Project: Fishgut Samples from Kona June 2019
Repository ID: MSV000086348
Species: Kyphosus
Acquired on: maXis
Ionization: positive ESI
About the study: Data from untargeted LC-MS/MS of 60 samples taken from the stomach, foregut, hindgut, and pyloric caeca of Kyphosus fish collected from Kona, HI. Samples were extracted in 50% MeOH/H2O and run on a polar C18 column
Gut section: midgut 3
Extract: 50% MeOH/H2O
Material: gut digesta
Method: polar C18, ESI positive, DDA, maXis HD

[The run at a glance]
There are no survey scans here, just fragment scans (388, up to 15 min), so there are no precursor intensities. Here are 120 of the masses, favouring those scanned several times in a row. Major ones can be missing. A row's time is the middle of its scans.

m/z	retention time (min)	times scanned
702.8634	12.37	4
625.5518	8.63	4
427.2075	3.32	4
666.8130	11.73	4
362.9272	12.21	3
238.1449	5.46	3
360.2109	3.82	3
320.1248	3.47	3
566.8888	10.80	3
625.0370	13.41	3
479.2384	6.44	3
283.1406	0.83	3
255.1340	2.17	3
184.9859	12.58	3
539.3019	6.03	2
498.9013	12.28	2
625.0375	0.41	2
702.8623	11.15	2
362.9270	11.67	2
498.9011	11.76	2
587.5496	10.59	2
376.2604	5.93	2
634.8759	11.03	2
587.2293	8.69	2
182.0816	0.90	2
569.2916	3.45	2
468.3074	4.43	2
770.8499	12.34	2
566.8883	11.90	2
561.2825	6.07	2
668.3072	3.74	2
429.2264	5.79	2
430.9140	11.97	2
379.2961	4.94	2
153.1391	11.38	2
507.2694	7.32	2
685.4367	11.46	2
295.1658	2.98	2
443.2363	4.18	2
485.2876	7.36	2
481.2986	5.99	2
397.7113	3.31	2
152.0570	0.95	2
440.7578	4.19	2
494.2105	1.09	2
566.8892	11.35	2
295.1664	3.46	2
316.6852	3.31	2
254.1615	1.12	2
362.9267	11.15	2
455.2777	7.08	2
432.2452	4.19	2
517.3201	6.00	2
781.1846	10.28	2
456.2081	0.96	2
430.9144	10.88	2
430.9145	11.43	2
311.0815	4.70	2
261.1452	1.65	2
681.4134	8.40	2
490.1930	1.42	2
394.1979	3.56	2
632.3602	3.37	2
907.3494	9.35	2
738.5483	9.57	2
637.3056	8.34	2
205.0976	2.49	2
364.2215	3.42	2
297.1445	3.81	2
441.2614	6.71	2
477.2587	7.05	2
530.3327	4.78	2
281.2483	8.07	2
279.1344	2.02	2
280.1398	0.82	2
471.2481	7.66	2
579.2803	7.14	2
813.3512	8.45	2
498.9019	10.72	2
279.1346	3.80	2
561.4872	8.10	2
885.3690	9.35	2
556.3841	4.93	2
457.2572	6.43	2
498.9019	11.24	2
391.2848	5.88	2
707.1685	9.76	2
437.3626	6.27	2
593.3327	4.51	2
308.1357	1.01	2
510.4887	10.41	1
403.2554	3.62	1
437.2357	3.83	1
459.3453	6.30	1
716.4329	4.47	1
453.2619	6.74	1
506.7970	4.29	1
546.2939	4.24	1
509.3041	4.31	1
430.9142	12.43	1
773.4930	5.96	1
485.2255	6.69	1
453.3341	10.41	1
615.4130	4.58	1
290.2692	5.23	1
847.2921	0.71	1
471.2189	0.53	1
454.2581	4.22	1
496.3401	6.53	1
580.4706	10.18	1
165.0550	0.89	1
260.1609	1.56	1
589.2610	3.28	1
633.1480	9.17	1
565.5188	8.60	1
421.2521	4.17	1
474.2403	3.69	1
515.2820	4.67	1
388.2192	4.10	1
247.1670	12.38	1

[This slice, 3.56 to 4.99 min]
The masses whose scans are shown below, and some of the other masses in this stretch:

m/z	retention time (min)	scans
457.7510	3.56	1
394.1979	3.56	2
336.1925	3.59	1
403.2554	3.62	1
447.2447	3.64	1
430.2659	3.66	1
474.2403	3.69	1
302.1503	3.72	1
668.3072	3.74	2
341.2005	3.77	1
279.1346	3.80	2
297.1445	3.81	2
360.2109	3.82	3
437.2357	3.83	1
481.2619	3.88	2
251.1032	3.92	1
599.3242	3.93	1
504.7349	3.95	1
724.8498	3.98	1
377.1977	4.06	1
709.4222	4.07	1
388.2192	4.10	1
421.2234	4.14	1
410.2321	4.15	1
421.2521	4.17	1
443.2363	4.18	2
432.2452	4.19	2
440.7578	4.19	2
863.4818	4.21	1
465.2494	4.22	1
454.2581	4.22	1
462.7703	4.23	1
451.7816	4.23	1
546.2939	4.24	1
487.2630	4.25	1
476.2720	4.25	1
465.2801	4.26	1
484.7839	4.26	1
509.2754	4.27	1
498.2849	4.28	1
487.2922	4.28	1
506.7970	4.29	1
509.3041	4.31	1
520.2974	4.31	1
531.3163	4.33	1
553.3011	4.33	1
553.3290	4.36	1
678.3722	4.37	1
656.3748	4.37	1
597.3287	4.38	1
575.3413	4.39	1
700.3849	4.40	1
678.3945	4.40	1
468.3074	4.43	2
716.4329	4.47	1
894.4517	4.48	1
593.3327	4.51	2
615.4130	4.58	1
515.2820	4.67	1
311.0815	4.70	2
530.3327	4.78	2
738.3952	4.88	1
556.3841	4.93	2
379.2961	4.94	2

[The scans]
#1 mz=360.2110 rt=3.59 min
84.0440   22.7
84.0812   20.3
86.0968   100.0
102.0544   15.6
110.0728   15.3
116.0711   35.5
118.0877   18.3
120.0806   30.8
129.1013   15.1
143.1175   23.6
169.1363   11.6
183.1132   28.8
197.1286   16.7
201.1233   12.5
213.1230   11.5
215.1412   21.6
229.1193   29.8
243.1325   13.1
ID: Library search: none. Formula: undetermined. Fragments with one fitting formula: 116.0711 C5H10NO2+, 86.0968 C5H12N+, 84.0812 C5H10N+, 84.0440 C4H6NO+.

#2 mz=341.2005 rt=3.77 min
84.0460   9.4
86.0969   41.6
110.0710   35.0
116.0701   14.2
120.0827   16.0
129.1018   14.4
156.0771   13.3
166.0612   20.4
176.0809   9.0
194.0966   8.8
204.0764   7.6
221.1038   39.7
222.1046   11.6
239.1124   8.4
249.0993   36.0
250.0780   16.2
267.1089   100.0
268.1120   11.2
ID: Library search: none. Formula: undetermined. Fragments with one fitting formula: 156.0771 C6H10N3O2+, 110.0710 C5H8N3+, 86.0969 C5H12N+.

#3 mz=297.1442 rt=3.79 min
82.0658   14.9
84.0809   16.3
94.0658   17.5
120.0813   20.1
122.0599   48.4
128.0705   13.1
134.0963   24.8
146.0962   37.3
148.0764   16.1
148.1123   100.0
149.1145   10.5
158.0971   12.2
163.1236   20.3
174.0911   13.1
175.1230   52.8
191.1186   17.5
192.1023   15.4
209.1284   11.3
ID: Likely formula C14H20N2O5 ([M+H]+, ion C14H21N2O5+). Confidence 0.75.
Fragment ions: 209.1284 C11H17N2O2+; 192.1023 C11H14NO2+; 191.1186 C11H15N2O+; 175.1230 C11H15N2+; 174.0911 C11H12NO+; 163.1236 C10H15N2+; 158.0971 C11H12N+; 148.1123 C10H14N+; 148.0764 C9H10NO+; 146.0962 C10H12N+; 134.0963 C9H12N+; 128.0705 C6H10NO2+; 122.0599 C7H8NO+; 94.0658 C6H8N+; 84.0809 C5H10N+; 82.0658 C5H8N+
Chance of each structure for C14H20N2O5 [M+H]+: CC(=O)NC(CCCCn1c(C=O)ccc1CO)C(=O)O (in silico): 7%; CC(=O)OCc1ccc(C=O)n1CCCCC(N)C(=O)O (in silico): 3%; other: 90%

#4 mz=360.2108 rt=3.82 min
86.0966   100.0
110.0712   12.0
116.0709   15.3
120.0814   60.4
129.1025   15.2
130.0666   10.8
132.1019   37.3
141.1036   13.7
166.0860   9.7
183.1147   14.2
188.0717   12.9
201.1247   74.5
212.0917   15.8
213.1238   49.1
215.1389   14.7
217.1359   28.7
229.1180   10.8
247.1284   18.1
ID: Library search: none. Formula: undetermined. Fragments with one fitting formula: 132.1019 C6H14NO2+, 129.1025 C6H13N2O+, 116.0709 C5H10NO2+, 110.0712 C5H8N3+, 86.0966 C5H12N+.

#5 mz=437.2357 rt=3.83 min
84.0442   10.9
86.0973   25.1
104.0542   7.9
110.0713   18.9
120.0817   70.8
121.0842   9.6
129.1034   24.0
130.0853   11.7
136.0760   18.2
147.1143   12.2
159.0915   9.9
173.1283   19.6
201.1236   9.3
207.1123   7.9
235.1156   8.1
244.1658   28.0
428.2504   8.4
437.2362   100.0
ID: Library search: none. Formula: undetermined. Fragments with one fitting formula: 159.0915 C10H11N2+, 136.0760 C8H10NO+, 110.0713 C5H8N3+, 84.0442 C4H6NO+.

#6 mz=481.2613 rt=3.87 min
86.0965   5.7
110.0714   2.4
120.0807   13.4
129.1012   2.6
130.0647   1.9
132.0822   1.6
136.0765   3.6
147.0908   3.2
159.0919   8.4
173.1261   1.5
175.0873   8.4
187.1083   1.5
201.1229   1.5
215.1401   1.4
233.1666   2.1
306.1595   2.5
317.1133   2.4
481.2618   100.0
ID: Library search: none. Formula: undetermined. Fragments with one fitting formula: 159.0919 C10H11N2+, 136.0765 C8H10NO+, 110.0714 C5H8N3+, 86.0965 C5H12N+.

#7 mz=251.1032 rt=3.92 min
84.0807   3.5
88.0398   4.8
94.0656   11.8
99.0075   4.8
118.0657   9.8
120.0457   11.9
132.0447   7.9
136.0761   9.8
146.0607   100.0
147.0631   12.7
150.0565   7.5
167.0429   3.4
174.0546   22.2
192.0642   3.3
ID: [M+H]+ of C12H14N2O4; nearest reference CC(=O)NC(CC(=O)c1ccccc1N)C(=O)O, or a close isomer.
Fragment ions: 174.0546 C10H8NO2+; 146.0607 C9H8NO+; 136.0761 C8H10NO+; 132.0447 C8H6NO+; 99.0075 C4H3O3+; 94.0656 C6H8N+; 88.0398 C3H6NO2+

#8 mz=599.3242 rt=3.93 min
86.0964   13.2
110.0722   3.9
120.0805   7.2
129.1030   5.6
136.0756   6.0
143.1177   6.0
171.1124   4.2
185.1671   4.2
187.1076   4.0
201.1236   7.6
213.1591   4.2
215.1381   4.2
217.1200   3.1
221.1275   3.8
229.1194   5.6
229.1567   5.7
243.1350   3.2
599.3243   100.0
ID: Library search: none. Formula: undetermined. Fragments with one fitting formula: 129.1030 C6H13N2O+, 86.0964 C5H12N+.

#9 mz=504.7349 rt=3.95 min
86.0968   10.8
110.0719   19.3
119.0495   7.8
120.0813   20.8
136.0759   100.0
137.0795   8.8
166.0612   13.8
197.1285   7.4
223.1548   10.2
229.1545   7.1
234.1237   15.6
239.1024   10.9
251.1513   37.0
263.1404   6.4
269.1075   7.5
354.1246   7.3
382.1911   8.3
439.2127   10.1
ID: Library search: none. Formula: undetermined. Fragments with one fitting formula: 136.0759 C8H10NO+, 110.0719 C5H8N3+, 86.0968 C5H12N+.

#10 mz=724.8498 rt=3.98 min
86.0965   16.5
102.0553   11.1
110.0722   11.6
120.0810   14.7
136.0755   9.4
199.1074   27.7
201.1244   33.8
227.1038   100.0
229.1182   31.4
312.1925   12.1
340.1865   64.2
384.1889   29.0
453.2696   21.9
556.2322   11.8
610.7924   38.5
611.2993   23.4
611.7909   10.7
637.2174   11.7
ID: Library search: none. Formula: undetermined. Fragments with one fitting formula: 102.0553 C4H8NO2+, 86.0965 C5H12N+.

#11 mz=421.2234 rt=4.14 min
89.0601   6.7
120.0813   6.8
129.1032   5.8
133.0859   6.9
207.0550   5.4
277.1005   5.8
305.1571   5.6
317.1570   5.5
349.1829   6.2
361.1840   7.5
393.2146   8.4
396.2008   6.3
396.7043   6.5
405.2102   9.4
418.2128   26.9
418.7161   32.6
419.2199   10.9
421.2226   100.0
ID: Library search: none. Formula: undetermined. Fragments with one fitting formula: 133.0859 C6H13O3+, 89.0601 C4H9O2+.

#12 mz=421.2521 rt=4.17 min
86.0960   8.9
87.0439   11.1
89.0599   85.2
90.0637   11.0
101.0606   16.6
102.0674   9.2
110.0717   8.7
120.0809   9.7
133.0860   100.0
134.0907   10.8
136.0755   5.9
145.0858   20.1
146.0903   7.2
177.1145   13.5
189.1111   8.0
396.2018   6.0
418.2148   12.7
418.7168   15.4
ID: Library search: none. Formula: undetermined. Fragments with one fitting formula: 133.0860 C6H13O3+, 110.0717 C5H8N3+, 101.0606 C5H9O2+, 89.0599 C4H9O2+, 87.0439 C4H7O2+, 86.0960 C5H12N+.

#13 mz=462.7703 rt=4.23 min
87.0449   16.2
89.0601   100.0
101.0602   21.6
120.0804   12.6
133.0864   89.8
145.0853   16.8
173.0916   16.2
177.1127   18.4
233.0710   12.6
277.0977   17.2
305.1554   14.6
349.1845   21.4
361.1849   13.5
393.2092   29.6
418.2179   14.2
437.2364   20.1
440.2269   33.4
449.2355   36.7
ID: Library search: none. Formula: undetermined. Fragments with one fitting formula: 133.0864 C6H13O3+, 101.0602 C5H9O2+, 89.0601 C4H9O2+.

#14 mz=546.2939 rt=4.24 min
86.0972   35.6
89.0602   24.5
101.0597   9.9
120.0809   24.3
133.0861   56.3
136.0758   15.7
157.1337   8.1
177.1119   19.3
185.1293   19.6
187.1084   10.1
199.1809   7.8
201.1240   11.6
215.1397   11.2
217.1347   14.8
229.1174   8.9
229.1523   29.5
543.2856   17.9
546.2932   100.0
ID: Likely formula C27H39N5O7 ([M+H]+, ion C27H40N5O7+). This scan alone may not settle the call. Confidence 0.72.
Fragment ions: 546.2932 C27H40N5O7+ (precursor); 229.1174 C8H15N5O3+•; 217.1347 C13H17N2O+; 215.1397 C10H19N2O3+; 201.1240 C9H17N2O3+; 199.1809 C11H23N2O+; 187.1084 C8H15N2O3+; 185.1293 C9H17N2O2+; 157.1337 C8H17N2O+; 136.0758 C8H10NO+; 101.0597 C5H9O2+; 86.0972 C5H12N+

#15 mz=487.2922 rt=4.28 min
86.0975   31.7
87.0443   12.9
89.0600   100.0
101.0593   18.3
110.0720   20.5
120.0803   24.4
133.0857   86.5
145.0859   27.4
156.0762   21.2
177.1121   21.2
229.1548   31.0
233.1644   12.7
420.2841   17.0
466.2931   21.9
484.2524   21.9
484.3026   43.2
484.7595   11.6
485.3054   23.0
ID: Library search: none. Formula: undetermined. Fragments with one fitting formula: 145.0859 C7H13O3+, 89.0600 C4H9O2+, 87.0443 C4H7O2+.

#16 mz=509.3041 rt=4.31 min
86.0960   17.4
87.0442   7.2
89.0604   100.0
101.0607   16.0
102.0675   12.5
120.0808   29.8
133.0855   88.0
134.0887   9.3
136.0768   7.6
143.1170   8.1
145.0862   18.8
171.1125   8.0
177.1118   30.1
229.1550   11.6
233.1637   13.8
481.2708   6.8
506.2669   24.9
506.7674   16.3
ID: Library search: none. Formula: undetermined. Fragments with one fitting formula: 145.0862 C7H13O3+, 89.0604 C4H9O2+, 87.0442 C4H7O2+, 86.0960 C5H12N+.

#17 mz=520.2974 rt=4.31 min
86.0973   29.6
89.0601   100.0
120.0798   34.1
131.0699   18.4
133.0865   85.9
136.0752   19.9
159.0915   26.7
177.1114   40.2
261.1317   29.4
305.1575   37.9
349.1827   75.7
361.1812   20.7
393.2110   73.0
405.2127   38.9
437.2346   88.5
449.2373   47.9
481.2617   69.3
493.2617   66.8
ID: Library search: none. Formula: undetermined. Fragments with one fitting formula: 159.0915 C10H11N2+, 133.0865 C6H13O3+, 89.0601 C4H9O2+.

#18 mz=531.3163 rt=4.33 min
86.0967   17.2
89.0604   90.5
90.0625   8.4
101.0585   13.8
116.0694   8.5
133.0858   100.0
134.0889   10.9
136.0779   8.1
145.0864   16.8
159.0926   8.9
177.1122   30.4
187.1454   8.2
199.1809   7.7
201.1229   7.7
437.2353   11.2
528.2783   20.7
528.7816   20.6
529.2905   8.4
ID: Tentative composition C26H44N4NaO6+. Another ion of the same compound would help confirm this. Confidence 0.66.
Fragment ions: 201.1229 C9H17N2O3+; 199.1809 C11H23N2O+; 159.0926 C10H11N2+; 145.0864 C7H13O3+; 86.0967 C5H12N+

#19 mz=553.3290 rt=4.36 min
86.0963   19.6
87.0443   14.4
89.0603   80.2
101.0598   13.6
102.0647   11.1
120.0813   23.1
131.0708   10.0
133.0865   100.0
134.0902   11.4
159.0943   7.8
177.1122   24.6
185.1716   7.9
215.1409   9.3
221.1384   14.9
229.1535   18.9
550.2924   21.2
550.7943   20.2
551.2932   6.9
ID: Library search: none. Formula: undetermined. Fragments with one fitting formula: 133.0865 C6H13O3+, 131.0708 C6H11O3+, 101.0598 C5H9O2+, 89.0603 C4H9O2+, 87.0443 C4H7O2+, 86.0963 C5H12N+.

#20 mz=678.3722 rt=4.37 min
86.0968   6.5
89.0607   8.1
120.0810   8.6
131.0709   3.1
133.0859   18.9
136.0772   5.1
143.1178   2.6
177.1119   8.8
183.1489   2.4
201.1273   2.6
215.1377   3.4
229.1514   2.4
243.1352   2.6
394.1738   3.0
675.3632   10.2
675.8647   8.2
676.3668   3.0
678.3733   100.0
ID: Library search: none. Formula: undetermined. Fragments with one fitting formula: 133.0859 C6H13O3+, 131.0709 C6H11O3+, 86.0968 C5H12N+.

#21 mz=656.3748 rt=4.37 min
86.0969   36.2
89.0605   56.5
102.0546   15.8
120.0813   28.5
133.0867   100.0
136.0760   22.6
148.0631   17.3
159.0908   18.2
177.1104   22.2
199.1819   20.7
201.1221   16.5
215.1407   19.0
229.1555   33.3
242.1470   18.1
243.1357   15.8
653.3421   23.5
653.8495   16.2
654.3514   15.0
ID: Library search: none. Formula: undetermined. Fragments with one fitting formula: 136.0760 C8H10NO+, 133.0867 C6H13O3+, 102.0546 C4H8NO2+, 89.0605 C4H9O2+, 86.0969 C5H12N+.

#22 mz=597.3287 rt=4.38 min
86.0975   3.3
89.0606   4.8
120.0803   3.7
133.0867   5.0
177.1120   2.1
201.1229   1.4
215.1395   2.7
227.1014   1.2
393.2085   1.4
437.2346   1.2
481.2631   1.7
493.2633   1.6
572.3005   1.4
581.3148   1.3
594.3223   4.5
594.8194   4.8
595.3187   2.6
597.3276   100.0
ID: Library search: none. Formula: undetermined. Fragments with one fitting formula: 133.0867 C6H13O3+.

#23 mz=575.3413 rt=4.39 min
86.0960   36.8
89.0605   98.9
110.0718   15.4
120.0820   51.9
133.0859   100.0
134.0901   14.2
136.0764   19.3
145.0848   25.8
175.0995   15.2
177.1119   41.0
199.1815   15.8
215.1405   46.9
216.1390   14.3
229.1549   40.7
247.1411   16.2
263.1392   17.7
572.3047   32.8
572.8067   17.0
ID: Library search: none. Formula: undetermined. Fragments with one fitting formula: 136.0764 C8H10NO+, 133.0859 C6H13O3+, 110.0718 C5H8N3+, 89.0605 C4H9O2+.

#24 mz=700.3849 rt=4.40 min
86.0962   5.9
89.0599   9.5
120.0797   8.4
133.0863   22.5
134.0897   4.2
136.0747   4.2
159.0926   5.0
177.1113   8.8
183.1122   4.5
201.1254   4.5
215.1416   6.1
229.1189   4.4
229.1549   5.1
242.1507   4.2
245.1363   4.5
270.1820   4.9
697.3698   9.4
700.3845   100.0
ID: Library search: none. Formula: undetermined. Fragments with one fitting formula: 159.0926 C10H11N2+, 133.0863 C6H13O3+, 89.0599 C4H9O2+, 86.0962 C5H12N+.

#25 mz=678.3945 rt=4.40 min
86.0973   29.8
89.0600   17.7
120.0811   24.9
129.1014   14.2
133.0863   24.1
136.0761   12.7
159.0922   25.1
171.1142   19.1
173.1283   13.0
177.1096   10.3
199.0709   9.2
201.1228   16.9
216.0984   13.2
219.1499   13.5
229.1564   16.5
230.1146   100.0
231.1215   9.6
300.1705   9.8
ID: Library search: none. Formula: undetermined. Fragments with one fitting formula: 159.0922 C10H11N2+, 136.0761 C8H10NO+, 133.0863 C6H13O3+, 89.0600 C4H9O2+.

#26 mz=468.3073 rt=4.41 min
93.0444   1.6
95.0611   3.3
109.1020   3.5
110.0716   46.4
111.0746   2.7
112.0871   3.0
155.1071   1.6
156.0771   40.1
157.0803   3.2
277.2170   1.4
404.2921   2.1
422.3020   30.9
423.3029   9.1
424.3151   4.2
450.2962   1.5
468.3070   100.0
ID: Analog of *NC(Cc1cnc[nH]1)C(=O)O with * = one 13:1 alkyl chain; mass difference +132.0423, +C5H8O4. Likely C24H41N3O6, observed as [M+H]+. The scaffold is a hypothesis.
Fragment ions: 468.3070 C24H42N3O6+ (precursor); 422.3020 C23H40N3O4+; 156.0771 C6H10N3O2+; 112.0871 C5H10N3+; 110.0716 C5H8N3+; 95.0611 C5H7N2+

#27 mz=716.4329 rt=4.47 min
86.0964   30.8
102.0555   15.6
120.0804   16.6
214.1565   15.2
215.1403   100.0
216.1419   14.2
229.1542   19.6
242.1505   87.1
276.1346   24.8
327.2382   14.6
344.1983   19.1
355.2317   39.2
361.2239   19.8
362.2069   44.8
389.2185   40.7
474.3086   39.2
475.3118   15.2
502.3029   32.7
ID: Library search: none. Formula: undetermined. Fragments with one fitting formula: 102.0555 C4H8NO2+, 86.0964 C5H12N+.

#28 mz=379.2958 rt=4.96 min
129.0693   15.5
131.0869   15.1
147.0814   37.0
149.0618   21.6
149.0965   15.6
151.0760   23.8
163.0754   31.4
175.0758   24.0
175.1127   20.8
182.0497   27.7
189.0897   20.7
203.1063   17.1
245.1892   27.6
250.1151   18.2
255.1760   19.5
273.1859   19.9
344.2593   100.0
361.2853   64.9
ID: Tentative composition C22H39N2O3+. Confidence 0.54.
Fragment ions: 361.2853 C22H37N2O2+; 344.2593 C22H34NO2+; 203.1063 C13H15O2+; 175.1127 C12H15O+; 175.0758 C11H11O2+; 163.0754 C10H11O2+; 151.0760 C9H11O2+; 149.0965 C10H13O+; 147.0814 C10H11O+; 129.0693 C10H9+

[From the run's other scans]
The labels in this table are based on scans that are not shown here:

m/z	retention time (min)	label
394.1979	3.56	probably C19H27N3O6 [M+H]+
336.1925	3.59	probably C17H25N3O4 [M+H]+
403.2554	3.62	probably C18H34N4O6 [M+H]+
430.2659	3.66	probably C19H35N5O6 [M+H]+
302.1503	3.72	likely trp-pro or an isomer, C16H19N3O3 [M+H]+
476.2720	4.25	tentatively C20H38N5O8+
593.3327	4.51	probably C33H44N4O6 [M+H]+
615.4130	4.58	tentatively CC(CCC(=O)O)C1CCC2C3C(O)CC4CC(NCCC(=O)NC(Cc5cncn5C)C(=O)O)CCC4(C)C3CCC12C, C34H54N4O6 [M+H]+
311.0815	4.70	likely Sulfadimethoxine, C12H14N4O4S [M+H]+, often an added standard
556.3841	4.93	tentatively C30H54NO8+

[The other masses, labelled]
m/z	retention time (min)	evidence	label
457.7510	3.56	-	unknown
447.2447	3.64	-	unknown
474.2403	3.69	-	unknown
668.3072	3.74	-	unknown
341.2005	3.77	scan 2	unknown
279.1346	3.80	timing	probably [M+H-H2O]+ of the molecule that gives 297.1445 (C14H20N2O5)
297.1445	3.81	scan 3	probably C14H20N2O5 [M+H]+
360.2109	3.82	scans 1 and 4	unknown
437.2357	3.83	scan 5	unknown
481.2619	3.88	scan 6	unknown
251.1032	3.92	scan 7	tentatively CC(=O)NC(CC(=O)c1ccccc1N)C(=O)O or an isomer, C12H14N2O4 [M+H]+
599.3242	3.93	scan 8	unknown
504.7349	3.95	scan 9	unknown
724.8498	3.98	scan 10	unknown
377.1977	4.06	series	likely an ethoxylated polymer, one of a series with steps of C2H4O
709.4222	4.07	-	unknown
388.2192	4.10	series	likely an ethoxylated polymer, one of a series with steps of C2H4O
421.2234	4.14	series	likely an ethoxylated polymer, one of a series with steps of C2H4O
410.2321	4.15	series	likely an ethoxylated polymer, one of a series with steps of C2H4O
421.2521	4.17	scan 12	unknown
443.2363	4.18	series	likely an ethoxylated polymer, one of a series with steps of C2H4O
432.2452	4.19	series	likely an ethoxylated polymer, one of a series with steps of C2H4O
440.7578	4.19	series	likely an ethoxylated polymer, one of a series with steps of C2H4O
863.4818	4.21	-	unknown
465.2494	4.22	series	likely an ethoxylated polymer, one of a series with steps of C2H4O
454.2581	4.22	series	likely an ethoxylated polymer, one of a series with steps of C2H4O
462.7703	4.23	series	likely an ethoxylated polymer, one of a series with steps of C2H4O
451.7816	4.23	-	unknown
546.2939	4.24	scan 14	probably C27H39N5O7 [M+H]+
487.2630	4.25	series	likely an ethoxylated polymer, one of a series with steps of C2H4O
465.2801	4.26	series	likely an ethoxylated polymer, one of a series with steps of C2H4O
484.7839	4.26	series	likely an ethoxylated polymer, one of a series with steps of C2H4O
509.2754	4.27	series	likely an ethoxylated polymer, one of a series with steps of C2H4O
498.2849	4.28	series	likely an ethoxylated polymer, one of a series with steps of C2H4O
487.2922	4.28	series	likely an ethoxylated polymer, one of a series with steps of C2H4O
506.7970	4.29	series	likely an ethoxylated polymer, one of a series with steps of C2H4O
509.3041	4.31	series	likely an ethoxylated polymer, one of a series with steps of C2H4O
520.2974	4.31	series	likely an ethoxylated polymer, one of a series with steps of C2H4O
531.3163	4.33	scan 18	tentatively C26H44N4NaO6+
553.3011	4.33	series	likely an ethoxylated polymer, one of a series with steps of C2H4O
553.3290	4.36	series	likely an ethoxylated polymer, one of a series with steps of C2H4O
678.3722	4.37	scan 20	unknown
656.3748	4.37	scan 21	unknown
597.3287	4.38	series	likely an ethoxylated polymer, one of a series with steps of C2H4O
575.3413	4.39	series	likely an ethoxylated polymer, one of a series with steps of C2H4O
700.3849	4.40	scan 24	unknown
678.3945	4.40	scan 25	unknown
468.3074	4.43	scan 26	probably C24H41N3O6 [M+H]+
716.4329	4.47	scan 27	unknown
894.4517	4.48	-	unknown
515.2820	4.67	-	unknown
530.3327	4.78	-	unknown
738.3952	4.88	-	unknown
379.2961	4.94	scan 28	tentatively C22H39N2O3+

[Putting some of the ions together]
- At 3.81 min, 2 masses probably come from one molecule, C14H20N2O5: 297.1445 [M+H]+ and 279.1346 [M+H-H2O]+.